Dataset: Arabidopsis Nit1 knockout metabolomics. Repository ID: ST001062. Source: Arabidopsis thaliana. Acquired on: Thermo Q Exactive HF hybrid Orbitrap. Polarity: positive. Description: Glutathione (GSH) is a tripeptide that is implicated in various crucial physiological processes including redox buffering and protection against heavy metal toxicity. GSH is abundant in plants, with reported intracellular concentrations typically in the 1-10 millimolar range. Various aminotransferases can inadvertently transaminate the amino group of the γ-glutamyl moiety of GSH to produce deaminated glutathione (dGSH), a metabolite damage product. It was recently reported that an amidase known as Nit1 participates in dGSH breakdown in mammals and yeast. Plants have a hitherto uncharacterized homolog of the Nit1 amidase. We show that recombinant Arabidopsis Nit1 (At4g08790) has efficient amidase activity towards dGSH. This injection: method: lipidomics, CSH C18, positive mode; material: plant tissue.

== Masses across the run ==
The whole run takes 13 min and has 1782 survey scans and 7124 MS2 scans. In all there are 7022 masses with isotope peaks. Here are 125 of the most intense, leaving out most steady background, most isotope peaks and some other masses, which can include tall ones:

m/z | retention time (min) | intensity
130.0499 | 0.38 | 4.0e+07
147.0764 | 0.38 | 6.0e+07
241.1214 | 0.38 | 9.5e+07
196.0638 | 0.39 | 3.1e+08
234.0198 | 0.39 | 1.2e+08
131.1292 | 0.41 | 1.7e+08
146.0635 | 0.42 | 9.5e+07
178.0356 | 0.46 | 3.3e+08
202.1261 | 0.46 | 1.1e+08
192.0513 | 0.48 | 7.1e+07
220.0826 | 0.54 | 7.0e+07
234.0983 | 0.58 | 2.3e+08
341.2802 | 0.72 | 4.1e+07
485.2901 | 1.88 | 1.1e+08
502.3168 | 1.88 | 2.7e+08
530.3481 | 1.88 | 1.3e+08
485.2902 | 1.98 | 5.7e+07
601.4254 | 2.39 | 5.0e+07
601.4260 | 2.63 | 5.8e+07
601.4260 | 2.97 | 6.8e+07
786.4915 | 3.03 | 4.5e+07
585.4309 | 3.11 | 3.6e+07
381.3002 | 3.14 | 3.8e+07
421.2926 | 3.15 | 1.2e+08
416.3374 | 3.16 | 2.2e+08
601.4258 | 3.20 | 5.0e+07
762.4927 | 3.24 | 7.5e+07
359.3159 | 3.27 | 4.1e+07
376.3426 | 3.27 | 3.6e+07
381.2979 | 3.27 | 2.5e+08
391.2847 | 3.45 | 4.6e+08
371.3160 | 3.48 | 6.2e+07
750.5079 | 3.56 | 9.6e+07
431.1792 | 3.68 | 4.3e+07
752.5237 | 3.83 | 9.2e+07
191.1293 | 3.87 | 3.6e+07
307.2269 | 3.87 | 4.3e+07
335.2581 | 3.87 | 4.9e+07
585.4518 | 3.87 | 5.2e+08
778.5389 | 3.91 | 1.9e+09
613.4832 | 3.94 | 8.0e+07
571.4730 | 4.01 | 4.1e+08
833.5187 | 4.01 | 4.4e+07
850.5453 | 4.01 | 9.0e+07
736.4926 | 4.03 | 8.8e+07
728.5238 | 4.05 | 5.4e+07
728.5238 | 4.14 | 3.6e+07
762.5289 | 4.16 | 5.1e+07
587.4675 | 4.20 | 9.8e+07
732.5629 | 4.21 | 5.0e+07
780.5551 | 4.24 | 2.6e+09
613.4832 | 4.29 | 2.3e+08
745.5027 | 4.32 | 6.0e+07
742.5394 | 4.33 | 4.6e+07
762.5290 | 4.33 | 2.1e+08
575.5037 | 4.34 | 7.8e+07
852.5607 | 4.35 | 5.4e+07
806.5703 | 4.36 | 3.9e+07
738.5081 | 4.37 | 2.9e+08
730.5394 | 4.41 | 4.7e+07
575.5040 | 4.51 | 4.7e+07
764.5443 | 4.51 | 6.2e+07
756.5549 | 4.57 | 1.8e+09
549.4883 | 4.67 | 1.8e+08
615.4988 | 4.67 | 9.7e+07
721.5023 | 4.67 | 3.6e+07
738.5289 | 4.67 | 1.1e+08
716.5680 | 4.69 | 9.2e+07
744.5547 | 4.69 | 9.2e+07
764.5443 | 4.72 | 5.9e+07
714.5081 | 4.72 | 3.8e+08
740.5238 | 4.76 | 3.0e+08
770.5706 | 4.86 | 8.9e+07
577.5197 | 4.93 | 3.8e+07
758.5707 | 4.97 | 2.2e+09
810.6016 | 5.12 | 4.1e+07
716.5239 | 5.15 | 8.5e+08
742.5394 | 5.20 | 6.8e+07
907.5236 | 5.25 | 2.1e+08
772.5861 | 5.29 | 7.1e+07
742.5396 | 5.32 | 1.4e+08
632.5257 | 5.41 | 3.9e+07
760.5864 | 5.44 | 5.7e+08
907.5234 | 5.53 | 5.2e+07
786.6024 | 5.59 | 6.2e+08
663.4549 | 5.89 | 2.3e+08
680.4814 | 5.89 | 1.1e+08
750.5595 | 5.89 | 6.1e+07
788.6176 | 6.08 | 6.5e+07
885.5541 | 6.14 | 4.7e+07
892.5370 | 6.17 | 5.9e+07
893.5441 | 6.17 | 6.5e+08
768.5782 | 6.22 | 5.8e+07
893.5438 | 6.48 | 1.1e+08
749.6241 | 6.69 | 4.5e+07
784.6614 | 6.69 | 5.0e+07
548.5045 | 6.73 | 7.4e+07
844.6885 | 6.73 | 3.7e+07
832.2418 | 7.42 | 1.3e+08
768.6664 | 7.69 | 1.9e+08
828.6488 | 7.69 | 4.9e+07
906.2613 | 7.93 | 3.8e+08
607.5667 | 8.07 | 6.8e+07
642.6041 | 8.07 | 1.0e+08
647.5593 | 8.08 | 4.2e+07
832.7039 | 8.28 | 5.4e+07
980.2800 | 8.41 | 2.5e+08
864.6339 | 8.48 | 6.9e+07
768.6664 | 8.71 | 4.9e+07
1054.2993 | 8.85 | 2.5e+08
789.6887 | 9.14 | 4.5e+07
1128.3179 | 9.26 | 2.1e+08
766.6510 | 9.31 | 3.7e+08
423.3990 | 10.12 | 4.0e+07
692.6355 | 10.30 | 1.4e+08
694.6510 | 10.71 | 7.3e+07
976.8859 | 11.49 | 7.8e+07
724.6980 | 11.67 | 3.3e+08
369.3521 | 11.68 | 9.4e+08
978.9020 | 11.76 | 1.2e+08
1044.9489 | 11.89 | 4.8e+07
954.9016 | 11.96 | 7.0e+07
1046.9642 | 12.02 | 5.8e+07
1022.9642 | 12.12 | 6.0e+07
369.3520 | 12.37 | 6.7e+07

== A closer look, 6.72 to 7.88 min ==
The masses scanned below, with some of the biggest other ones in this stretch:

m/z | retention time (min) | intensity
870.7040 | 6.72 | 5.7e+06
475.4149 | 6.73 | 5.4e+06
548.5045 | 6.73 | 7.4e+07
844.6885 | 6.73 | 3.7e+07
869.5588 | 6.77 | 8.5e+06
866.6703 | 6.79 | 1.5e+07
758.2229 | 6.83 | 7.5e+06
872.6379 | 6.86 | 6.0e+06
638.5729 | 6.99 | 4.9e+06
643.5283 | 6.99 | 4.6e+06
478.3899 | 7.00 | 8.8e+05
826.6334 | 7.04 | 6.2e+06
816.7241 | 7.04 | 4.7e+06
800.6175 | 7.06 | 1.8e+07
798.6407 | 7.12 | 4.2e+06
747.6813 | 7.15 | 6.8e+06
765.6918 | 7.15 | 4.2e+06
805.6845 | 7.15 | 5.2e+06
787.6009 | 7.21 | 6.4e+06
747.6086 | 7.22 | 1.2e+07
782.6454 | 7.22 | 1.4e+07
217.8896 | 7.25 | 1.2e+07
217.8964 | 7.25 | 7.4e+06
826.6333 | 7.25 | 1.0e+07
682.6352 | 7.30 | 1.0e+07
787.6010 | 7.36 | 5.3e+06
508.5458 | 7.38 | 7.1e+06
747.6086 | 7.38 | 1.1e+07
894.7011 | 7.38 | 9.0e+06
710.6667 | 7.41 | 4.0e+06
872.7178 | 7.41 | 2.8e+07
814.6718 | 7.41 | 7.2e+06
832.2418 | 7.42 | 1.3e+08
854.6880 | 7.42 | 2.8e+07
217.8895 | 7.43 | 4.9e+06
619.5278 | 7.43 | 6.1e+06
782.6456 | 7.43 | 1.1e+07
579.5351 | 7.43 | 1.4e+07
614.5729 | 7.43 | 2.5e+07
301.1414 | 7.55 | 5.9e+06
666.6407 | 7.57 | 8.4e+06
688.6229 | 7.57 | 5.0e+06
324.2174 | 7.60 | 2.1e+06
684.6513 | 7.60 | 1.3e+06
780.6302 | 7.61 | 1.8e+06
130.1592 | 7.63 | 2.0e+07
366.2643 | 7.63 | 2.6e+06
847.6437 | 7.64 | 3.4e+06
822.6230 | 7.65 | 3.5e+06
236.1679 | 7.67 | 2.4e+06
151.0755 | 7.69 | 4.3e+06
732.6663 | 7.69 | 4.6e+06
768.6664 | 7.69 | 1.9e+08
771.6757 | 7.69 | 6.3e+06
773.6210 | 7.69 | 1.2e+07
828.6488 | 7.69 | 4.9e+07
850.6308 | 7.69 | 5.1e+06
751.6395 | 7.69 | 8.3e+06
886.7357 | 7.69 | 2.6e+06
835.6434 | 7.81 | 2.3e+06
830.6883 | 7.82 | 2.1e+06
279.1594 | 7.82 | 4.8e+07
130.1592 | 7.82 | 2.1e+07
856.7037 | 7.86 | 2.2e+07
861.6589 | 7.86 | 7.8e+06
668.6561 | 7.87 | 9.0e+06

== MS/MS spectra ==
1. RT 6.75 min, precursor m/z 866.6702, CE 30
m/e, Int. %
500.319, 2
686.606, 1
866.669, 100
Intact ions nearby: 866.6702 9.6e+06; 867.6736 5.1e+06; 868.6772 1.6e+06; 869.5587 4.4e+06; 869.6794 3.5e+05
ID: Ion C48H93NNaO10+, likely [M+Na]+ of C48H93NO10; structure open. Class: Sphingolipids.
Annotated peaks: 500.319 C24H47NNaO8+ | 686.606 C42H81NNaO4+ | 866.669 precursor

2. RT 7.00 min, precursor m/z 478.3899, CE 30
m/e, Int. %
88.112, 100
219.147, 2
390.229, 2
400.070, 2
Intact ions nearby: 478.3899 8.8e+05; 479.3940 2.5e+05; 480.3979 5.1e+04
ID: Ion formula probably C29H52NO4+. Class: Steroids and steroid derivatives.
Annotated peaks: 88.112 C5H14N+

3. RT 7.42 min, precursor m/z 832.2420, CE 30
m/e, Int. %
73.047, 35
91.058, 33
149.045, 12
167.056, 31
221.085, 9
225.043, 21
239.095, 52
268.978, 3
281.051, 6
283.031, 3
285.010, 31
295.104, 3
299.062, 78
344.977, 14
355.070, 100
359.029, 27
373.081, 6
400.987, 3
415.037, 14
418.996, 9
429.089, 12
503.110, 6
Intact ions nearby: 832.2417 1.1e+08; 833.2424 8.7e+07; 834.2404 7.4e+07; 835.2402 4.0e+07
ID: Reads as siloxane background ion.

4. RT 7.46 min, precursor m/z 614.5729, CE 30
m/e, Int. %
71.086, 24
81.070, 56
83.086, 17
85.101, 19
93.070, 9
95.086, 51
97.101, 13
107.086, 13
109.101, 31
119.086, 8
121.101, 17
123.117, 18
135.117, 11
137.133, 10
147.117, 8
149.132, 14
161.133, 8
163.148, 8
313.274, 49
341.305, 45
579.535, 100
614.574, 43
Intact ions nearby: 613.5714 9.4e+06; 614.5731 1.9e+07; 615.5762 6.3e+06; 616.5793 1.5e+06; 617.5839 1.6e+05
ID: diacylglycerol; DG 16:0_18:0; C37H72O5; [M+NH4]+. The spectrum gives chain length, not branching or attachment site.
Annotated peaks: 71.086 C5H11+ | 81.070 C6H9+ | 83.086 C6H11+ | 85.101 C6H13+ | 93.070 C7H9+ | 95.086 C7H11+ | 97.101 C7H13+ | 107.086 C8H11+ | 109.101 C8H13+ | 119.086 C9H11+ | 123.117 C9H15+ | 135.117 C10H15+ | 137.133 C10H17+ | 147.117 C11H15+ | 149.132 C11H17+ | 161.133 C12H17+ | 163.148 C12H19+ | 313.274 C19H37O3+ | 341.305 C21H41O3+ | 579.535 C37H71O4+ (H2O + NH3 lost) | 614.574 precursor

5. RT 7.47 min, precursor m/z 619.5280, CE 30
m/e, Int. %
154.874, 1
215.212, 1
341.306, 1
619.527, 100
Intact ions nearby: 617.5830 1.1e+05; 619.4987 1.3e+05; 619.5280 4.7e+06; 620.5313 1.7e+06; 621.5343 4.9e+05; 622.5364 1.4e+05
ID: Comes out with scan 4, and together they fit one molecule, C37H72O5, as [M+NH4]+ there and [M+Na]+ here. The ion is then C37H72NaO5+.

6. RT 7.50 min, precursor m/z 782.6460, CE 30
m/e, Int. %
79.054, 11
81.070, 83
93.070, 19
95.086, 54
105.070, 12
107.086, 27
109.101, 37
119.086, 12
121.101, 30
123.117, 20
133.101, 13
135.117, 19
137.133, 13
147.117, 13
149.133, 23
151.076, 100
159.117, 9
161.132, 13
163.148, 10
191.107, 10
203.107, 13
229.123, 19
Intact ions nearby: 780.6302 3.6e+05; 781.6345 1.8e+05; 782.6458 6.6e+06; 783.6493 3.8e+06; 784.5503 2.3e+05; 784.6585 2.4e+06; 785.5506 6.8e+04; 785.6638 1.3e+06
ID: Ion formula probably C53H84NO3+.
Annotated peaks: 79.054 C6H7+ | 81.070 C6H9+ | 93.070 C7H9+ | 95.086 C7H11+ | 105.070 C8H9+ | 107.086 C8H11+ | 109.101 C8H13+ | 119.086 C9H11+ | 123.117 C9H15+ | 133.101 C10H13+ | 135.117 C10H15+ | 137.133 C10H17+ | 147.117 C11H15+ | 149.133 C11H17+ | 151.076 C9H11O2+ | 159.117 C12H15+ | 161.132 C12H17+ | 163.148 C12H19+ | 191.107 C12H15O2+ | 203.107 C13H15O2+ | 229.123 C15H17O2+
Structure candidates for C53H80O3 [M+NH4]+, most likely first: CC(C)=CCCC(C)=CCCC(C)=CCCC(C)=CCCC(C)=CCCC(C)=CCCC(C)=CCCC(C)=CC(O)CC(C)=CCC1=CC(=O)C(C)=C(C)C1=O: 0.14 | none of these: 0.86

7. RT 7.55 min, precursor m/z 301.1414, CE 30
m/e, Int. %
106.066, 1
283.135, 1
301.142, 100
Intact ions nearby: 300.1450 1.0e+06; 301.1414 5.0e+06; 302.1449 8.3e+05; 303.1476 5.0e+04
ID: Ion formula probably C16H22NaO4+. This scan alone may not settle the call.

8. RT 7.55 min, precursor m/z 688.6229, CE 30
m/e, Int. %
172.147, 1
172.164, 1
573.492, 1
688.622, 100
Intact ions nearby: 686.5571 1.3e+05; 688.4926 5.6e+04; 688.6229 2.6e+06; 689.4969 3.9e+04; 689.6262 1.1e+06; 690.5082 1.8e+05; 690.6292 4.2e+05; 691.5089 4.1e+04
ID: Ion formula C42H83NNaO4+; adduct and structure open. This ion alone may not settle the call.

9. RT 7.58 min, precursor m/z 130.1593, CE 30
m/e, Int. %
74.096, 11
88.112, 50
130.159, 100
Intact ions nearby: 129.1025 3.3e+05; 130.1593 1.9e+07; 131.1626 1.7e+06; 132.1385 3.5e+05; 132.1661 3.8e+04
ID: Ion formula C8H20N+; adduct and structure open. Class: Organonitrogen compounds.
Annotated peaks: 74.096 C4H12N+ (C4H8 lost) | 88.112 C5H14N+ (C3H6 lost) | 130.159 precursor

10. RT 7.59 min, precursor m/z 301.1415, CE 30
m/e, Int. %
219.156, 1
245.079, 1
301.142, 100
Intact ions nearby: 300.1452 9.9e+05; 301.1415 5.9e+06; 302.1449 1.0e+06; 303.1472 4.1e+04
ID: Ion formula probably C16H22NaO4+.

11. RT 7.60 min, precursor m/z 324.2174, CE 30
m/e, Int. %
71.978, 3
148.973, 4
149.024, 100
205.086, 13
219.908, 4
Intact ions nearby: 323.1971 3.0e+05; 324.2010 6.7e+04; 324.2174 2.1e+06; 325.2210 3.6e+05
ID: Ion formula probably C18H30NO4+. Class: Benzene and substituted derivatives.
Annotated peaks: 149.024 C8H5O3+

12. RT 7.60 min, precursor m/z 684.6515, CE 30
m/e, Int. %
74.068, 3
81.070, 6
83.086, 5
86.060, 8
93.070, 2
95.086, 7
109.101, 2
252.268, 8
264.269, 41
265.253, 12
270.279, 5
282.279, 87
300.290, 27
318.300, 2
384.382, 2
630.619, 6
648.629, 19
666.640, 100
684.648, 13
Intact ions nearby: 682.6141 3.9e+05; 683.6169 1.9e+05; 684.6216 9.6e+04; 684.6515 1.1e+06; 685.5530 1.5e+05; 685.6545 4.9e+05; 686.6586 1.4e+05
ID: Tentatively the lipid Cer 42:0;O4 (C42H85NO5, [M+H]+).
Annotated peaks: 81.070 C6H9+ | 83.086 C6H11+ | 86.060 C4H8NO+ | 95.086 C7H11+ | 252.268 C17H34N+ | 264.269 C18H34N+ | 265.253 C18H33O+ | 270.279 C17H36NO+ | 282.279 C18H36NO+ | 300.290 C18H38NO2+ | 630.619 C42H80NO2+ (3 H2O lost) | 648.629 C42H82NO3+ (2 H2O lost) | 666.640 C42H84NO4+ (H2O lost) | 684.648 precursor

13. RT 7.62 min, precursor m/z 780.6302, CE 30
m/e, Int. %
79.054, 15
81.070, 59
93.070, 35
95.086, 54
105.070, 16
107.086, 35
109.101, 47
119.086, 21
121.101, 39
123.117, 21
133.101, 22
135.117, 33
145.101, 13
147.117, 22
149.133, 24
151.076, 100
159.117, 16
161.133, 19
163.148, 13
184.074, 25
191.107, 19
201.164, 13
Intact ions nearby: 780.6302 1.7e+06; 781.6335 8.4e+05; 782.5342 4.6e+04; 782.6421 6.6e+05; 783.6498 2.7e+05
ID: Small ions: 163.148 C12H19+, 161.133 C12H17+, 159.117 C12H15+, 151.076 C9H11O2+, 149.133 C11H17+, 147.117 C11H15+, 145.101 C11H13+, 135.117 C10H15+, 133.101 C10H13+, 123.117 C9H15+, 119.086 C9H11+, 109.101 C8H13+, 107.086 C8H11+, 105.070 C8H9+, 95.086 C7H11+, 93.070 C7H9+, 81.070 C6H9+, 79.054 C6H7+.

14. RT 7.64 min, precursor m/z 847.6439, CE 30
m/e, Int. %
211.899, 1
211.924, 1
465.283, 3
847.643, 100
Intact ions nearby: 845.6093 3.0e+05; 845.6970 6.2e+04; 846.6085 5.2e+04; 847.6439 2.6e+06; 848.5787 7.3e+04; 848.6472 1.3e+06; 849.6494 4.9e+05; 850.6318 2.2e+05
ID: [M+Na]+ of C52H88O7; probably CCCCCC=CCC=CCCCCCCCC(=O)OCC1OC(OC2CCC3(C)C(=CCC4C3CCC3(C)C(C(C)CCC(C)C(C)C)CCC43)C2)C(O)C(O)C1O or a near isomer.
Annotated peaks: 465.283 C24H42NaO7+ | 847.643 precursor
Structure candidates for C52H88O7 [M+Na]+, most likely first: CCCCCC=CCC=CCCCCCCCC(=O)OCC1OC(OC2CCC3(C)C(=CCC4C3CCC3(C)C(C(C)CCC(C)C(C)C)CCC43)C2)C(O)C(O)C1O: 0.42 | CCCCCCCC=CCCCCCCCC(=O)OCC1OC(OC2CCC3(C)C(=CCC4C3CCC3(C)C(C(C)C=CC(CC)C(C)C)CCC43)C2)C(O)C(O)C1O: 0.04 | none of these: 0.54

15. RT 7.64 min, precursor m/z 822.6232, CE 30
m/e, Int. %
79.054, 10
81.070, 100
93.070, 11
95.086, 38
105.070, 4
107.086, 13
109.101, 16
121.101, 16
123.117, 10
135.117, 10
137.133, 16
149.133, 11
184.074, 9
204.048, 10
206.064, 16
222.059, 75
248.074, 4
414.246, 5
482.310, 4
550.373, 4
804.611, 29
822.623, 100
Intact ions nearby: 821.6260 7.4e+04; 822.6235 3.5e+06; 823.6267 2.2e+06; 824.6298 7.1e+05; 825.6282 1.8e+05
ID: Losses from the precursor: H2O to 804.611. Small ions: 149.133 C11H17+, 137.133 C10H17+, 135.117 C10H15+, 123.117 C9H15+, 109.101 C8H13+, 107.086 C8H11+, 95.086 C7H11+, 93.070 C7H9+, 81.070 C6H9+, 79.054 C6H7+.

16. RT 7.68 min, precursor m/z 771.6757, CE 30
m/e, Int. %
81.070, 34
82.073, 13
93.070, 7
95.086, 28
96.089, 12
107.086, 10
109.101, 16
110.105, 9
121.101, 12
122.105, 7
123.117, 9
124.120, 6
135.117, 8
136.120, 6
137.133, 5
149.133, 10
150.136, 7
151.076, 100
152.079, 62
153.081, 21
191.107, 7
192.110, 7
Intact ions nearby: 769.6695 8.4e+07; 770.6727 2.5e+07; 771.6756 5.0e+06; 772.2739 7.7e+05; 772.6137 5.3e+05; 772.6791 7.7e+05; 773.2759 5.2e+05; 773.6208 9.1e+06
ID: Small ions: 151.076 C9H11O2+, 149.133 C11H17+, 135.117 C10H15+, 123.117 C9H15+, 109.101 C8H13+, 107.086 C8H11+, 95.086 C7H11+, 93.070 C7H9+, 81.070 C6H9+.

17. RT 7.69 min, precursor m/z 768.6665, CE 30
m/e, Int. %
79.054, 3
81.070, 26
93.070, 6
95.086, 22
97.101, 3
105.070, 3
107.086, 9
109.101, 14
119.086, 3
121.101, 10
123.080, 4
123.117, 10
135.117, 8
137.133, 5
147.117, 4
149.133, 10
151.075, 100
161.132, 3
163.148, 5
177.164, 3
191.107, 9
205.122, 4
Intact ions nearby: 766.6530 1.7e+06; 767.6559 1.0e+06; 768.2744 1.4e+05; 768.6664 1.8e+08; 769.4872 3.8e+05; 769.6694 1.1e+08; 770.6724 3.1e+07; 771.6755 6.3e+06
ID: Ion C53H86NO2+, likely [M+NH4]+ of C53H82O2; structure open. Class: Prenol lipids.
Annotated peaks: 81.070 C6H9+ | 93.070 C7H9+ | 95.086 C7H11+ | 107.086 C8H11+ | 109.101 C8H13+ | 123.080 C8H11O+ | 123.117 C9H15+ | 135.117 C10H15+ | 137.133 C10H17+ | 149.133 C11H17+ | 151.075 C9H11O2+ | 163.148 C12H19+ | 191.107 C12H15O2+
Structure candidates for C53H82O2 [M+NH4]+, most likely first: plastochromanol 8, CC(C)=CCCC(C)=CCCC(C)=CCCC(C)=CCCC(C)=CCCC(C)=CCCC(C)=CCCC(C)=CCCC1(C)CCc2cc(O)c(C)c(C)c2O1: 0.25 | plastoquinol-9, CC(C)=CCCC(C)=CCCC(C)=CCCC(C)=CCCC(C)=CCCC(C)=CCCC(C)=CCCC(C)=CCCC(C)=CCc1cc(O)c(C)c(C)c1O: 0.22 | none of these: 0.53

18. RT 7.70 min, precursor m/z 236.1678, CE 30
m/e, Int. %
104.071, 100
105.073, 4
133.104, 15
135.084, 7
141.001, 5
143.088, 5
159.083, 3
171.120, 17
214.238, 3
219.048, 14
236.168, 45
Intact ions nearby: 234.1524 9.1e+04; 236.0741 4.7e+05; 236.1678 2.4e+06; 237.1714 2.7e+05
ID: Tentative formulas, best first: C11H26NO2S+ 0.51. Assuming C11H26NO2S+: fragments: 171.120 C10H19S+, 143.088 C8H15S+, 135.084 C6H15OS+, 133.104 C7H17S+, 104.071 C4H10NO2+.

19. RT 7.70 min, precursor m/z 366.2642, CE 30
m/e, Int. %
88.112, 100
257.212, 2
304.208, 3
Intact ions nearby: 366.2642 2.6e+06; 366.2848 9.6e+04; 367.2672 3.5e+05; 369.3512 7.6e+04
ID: Ion formula probably C21H36NO4+.
Annotated peaks: 88.112 C5H14N+

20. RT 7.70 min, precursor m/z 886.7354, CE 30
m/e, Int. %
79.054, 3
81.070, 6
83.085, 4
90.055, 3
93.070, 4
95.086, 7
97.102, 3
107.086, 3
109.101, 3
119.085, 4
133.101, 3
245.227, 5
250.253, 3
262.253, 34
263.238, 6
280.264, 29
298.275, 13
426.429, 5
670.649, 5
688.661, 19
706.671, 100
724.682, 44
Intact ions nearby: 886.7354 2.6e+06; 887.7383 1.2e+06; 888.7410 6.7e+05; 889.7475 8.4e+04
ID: Tentatively the lipid HexCer 45:1;O4 (C51H99NO10, [M+H]+).
Annotated peaks: 81.070 C6H9+ | 83.085 C6H11+ | 95.086 C7H11+ | 119.085 C9H11+ | 245.227 C18H29+ | 262.253 C18H32N+ | 263.238 C18H31O+ | 280.264 C18H34NO+ | 298.275 C18H36NO2+ | 688.661 C45H86NO3+ | 706.671 C45H88NO4+ | 724.682 C45H90NO5+

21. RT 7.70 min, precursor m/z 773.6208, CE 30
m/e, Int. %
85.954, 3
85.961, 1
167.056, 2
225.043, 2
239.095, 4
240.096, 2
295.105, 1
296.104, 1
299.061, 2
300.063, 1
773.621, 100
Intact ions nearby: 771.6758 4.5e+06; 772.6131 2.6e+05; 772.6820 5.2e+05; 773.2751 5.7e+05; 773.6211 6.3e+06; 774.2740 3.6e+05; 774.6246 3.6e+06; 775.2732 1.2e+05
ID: Elutes with scan 17, and together they fit one molecule, C53H82O2, as [M+NH4]+ there and [M+Na]+ here. So this ion is probably C53H82NaO2+.

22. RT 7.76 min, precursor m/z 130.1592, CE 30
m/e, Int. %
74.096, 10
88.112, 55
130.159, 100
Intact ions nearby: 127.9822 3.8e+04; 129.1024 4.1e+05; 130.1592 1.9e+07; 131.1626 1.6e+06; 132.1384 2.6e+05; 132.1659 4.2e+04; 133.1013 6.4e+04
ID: Ion formula C8H20N+; adduct and structure open. Class: Organonitrogen compounds.
Annotated peaks: 74.096 C4H12N+ (C4H8 lost) | 88.112 C5H14N+ (C3H6 lost) | 130.159 precursor

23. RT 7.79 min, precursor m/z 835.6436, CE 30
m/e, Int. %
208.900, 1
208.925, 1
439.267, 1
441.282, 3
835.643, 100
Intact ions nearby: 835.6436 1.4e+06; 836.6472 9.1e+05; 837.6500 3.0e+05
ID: [M+Na]+ of C51H88O7; a weak lead is 16:0-Glc-Stigmasterol, CCCCCCCCCCCCCCCC(=O)OCC1OC(OC2CCC3(C)C(=CCC4C3CCC3(C)C(C(C)C=CC(CC)C(C)C)CCC43)C2)C(O)C(O)C1O or something close to it.
Annotated peaks: 439.267 C22H40NaO7+ | 441.282 C22H42NaO7+ | 835.643 precursor

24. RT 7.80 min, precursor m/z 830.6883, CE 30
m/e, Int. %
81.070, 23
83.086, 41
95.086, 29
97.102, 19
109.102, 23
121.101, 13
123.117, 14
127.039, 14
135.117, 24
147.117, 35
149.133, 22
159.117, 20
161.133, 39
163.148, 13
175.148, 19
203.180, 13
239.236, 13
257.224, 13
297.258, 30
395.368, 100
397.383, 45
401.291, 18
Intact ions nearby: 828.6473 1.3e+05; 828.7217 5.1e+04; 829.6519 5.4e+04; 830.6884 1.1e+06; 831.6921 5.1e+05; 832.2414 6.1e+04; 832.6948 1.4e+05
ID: Comes out with scan 23, and together they fit one molecule, C51H88O7, as [M+Na]+ there and [M+NH4]+ here. [M+NH4]+ of C51H88O7; a weak lead is 16:0-Glc-Stigmasterol, CCCCCCCCCCCCCCCC(=O)OCC1OC(OC2CCC3(C)C(=CCC4C3CCC3(C)C(C(C)C=CC(CC)C(C)C)CCC43)C2)C(O)C(O)C1O or something close to it. Class: Steroids and steroid derivatives.
Annotated peaks: 81.070 C6H9+ | 83.086 C6H11+ | 95.086 C7H11+ | 97.102 C7H13+ | 109.102 C8H13+ | 123.117 C9H15+ | 127.039 C6H7O3+ | 135.117 C10H15+ | 147.117 C11H15+ | 149.133 C11H17+ | 159.117 C12H15+ | 161.133 C12H17+ | 163.148 C12H19+ | 175.148 C13H19+ | 203.180 C15H23+ | 239.236 C16H31O+ | 297.258 C22H33+ | 395.368 C29H47+ | 397.383 C29H49+ | 401.291 C22H41O6+

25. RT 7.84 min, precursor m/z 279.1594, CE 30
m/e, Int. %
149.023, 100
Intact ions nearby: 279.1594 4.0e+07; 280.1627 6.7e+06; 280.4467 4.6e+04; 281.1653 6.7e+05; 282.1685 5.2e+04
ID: [M+H]+ of C16H22O4; a weak lead is Dibutyl phthalate, CCCCOC(=O)c1ccccc1C(=O)OCCCC or something close to it. Class: Benzene and substituted derivatives.
Annotated peaks: 149.023 C8H5O3+
Structure candidates for C16H22O4 [M+H]+, most likely first: Dibutyl phthalate, CCCCOC(=O)c1ccccc1C(=O)OCCCC: 0.48 | Diisobutyl phthalate, CC(C)COC(=O)c1ccccc1C(=O)OCC(C)C: 0.07 | Octyl hydrogen phthalate, CCCCCCCCOC(=O)c1ccccc1C(=O)O: 0.05 | MEHP, CCCCC(CC)COC(=O)c1ccccc1C(=O)O: 0.04 | none of these: 0.36

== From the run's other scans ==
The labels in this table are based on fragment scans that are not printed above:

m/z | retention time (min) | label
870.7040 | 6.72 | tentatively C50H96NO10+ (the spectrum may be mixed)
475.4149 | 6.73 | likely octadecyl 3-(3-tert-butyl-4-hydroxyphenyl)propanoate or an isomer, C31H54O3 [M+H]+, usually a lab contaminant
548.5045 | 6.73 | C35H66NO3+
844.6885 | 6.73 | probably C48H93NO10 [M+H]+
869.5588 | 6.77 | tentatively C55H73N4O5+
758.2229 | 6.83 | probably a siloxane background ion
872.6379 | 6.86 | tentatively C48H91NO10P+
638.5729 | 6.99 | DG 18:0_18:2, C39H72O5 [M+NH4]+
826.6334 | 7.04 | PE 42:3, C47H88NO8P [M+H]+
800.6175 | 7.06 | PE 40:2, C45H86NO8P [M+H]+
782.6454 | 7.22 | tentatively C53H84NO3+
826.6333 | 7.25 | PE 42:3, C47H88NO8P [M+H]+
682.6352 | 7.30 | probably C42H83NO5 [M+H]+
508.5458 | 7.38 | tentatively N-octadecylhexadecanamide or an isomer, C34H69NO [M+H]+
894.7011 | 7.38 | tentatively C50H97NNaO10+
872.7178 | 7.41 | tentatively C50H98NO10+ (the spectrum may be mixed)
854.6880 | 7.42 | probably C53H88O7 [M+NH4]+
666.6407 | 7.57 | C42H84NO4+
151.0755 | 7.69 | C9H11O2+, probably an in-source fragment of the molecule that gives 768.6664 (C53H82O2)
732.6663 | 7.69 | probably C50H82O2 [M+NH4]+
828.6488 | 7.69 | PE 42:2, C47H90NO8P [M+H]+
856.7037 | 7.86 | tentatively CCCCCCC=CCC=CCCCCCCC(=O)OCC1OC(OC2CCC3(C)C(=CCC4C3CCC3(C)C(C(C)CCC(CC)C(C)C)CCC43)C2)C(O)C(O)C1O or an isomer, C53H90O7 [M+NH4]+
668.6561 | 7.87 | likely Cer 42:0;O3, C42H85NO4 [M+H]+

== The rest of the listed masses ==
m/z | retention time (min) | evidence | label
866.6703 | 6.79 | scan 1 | probably C48H93NO10 [M+Na]+
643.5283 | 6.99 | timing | probably [M+Na]+ of the molecule that gives 638.5729 (DG 18:0_18:2)
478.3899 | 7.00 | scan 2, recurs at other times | tentatively C29H52NO4+ (perhaps background, or a peak's tail)
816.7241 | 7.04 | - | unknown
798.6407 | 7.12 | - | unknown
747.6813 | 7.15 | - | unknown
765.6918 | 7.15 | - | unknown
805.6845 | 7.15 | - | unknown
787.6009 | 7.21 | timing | probably [M+Na]+ of the molecule that gives 782.6454 (tentatively C53H80O3)
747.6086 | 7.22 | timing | probably [M+H-H2O]+ of the molecule that gives 782.6454 (tentatively C53H80O3)
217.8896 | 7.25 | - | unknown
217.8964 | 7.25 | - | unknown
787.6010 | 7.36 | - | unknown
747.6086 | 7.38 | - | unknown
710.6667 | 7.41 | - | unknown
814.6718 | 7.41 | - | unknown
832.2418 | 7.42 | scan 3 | probably a siloxane background ion
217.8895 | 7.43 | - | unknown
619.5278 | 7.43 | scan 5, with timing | probably [M+Na]+ of the molecule that gives 614.5729 (DG 16:0_18:0)
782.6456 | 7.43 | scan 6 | tentatively C53H84NO3+
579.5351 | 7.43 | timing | probably [M+H-H2O]+ of the molecule that gives 614.5729 (DG 16:0_18:0)
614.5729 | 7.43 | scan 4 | DG 16:0_18:0, C37H72O5 [M+NH4]+
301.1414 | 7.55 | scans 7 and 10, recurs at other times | tentatively C16H22NaO4+ (perhaps background, or a peak's tail)
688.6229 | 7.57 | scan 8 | probably C42H83NNaO4+
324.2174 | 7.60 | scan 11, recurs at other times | tentatively C18H30NO4+ (perhaps background, or a peak's tail)
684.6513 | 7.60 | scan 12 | tentatively Cer 42:0;O4, C42H85NO5 [M+H]+
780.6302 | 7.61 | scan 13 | unknown
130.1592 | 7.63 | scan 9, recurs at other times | C8H20N+ (perhaps background, or a peak's tail)
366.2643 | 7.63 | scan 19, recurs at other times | tentatively C21H36NO4+ (perhaps background, or a peak's tail)
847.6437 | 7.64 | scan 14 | likely CCCCCC=CCC=CCCCCCCCC(=O)OCC1OC(OC2CCC3(C)C(=CCC4C3CCC3(C)C(C(C)CCC(C)C(C)C)CCC43)C2)C(O)C(O)C1O or an isomer, C52H88O7 [M+Na]+
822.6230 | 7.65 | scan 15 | unknown
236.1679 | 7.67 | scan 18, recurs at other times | unknown (perhaps background, or a peak's tail)
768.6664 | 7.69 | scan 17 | probably C53H82O2 [M+NH4]+
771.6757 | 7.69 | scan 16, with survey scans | probably an isotope peak of 768.6664
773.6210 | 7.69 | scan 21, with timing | probably [M+Na]+ of the molecule that gives 768.6664 (C53H82O2)
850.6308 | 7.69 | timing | probably [M+Na]+ of the molecule that gives 828.6488 (PE 42:2)
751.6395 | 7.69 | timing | probably [M+H]+ of the molecule that gives 768.6664 (C53H82O2)
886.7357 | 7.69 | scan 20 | tentatively HexCer 45:1;O4, C51H99NO10 [M+H]+
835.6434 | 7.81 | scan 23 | tentatively 16:0-Glc-Stigmasterol or an isomer, C51H88O7 [M+Na]+
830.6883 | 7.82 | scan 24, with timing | probably [M+NH4]+ of the molecule that gives 835.6434 (tentatively 16:0-Glc-Stigmasterol or an isomer)
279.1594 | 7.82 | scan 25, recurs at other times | tentatively Dibutyl phthalate or an isomer, C16H22O4 [M+H]+, usually a lab contaminant (perhaps background, or a peak's tail)
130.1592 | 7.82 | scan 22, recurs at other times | C8H20N+ (perhaps background, or a peak's tail)
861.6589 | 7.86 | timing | probably [M+Na]+ of the molecule that gives 856.7037 (C53H90O7)

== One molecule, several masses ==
- At 6.99 min, 2 masses probably come from one molecule, DG 18:0_18:2 (C39H72O5): 638.5729 [M+NH4]+ and 643.5283 [M+Na]+.
- At 7.22 min, 3 masses probably come from one molecule, C53H80O3: 782.6454 [M+NH4]+, 787.6009 [M+Na]+ and 747.6086 [M+H-H2O]+.
- At 7.43 min, 3 masses probably come from one molecule, DG 16:0_18:0 (C37H72O5): 614.5729 [M+NH4]+, 619.5278 [M+Na]+ and 579.5351 [M+H-H2O]+.
- At 7.69 min, 2 masses probably come from one molecule, PE 42:2 (C47H90NO8P): 828.6488 [M+H]+ and 850.6308 [M+Na]+.
- At 7.69 min, 4 masses probably come from one molecule, C53H82O2: 768.6664 [M+NH4]+, 751.6395 [M+H]+, 773.6210 [M+Na]+ and 151.0755 fragment.
- At 7.81 min, 2 masses probably come from one molecule, tentatively 16:0-Glc-Stigmasterol or an isomer (C51H88O7): 835.6434 [M+Na]+ and 830.6883 [M+NH4]+.
- At 7.86 min, 2 masses probably come from one molecule, tentatively CCCCCCC=CCC=CCCCCCCC(=O)OCC1OC(OC2CCC3(C)C(=CCC4C3CCC3(C)C(C(C)CCC(CC)C(C)C)CCC43)C2)C(O)C(O)C1O or an isomer (C53H90O7): 856.7037 [M+NH4]+ and 861.6589 [M+Na]+.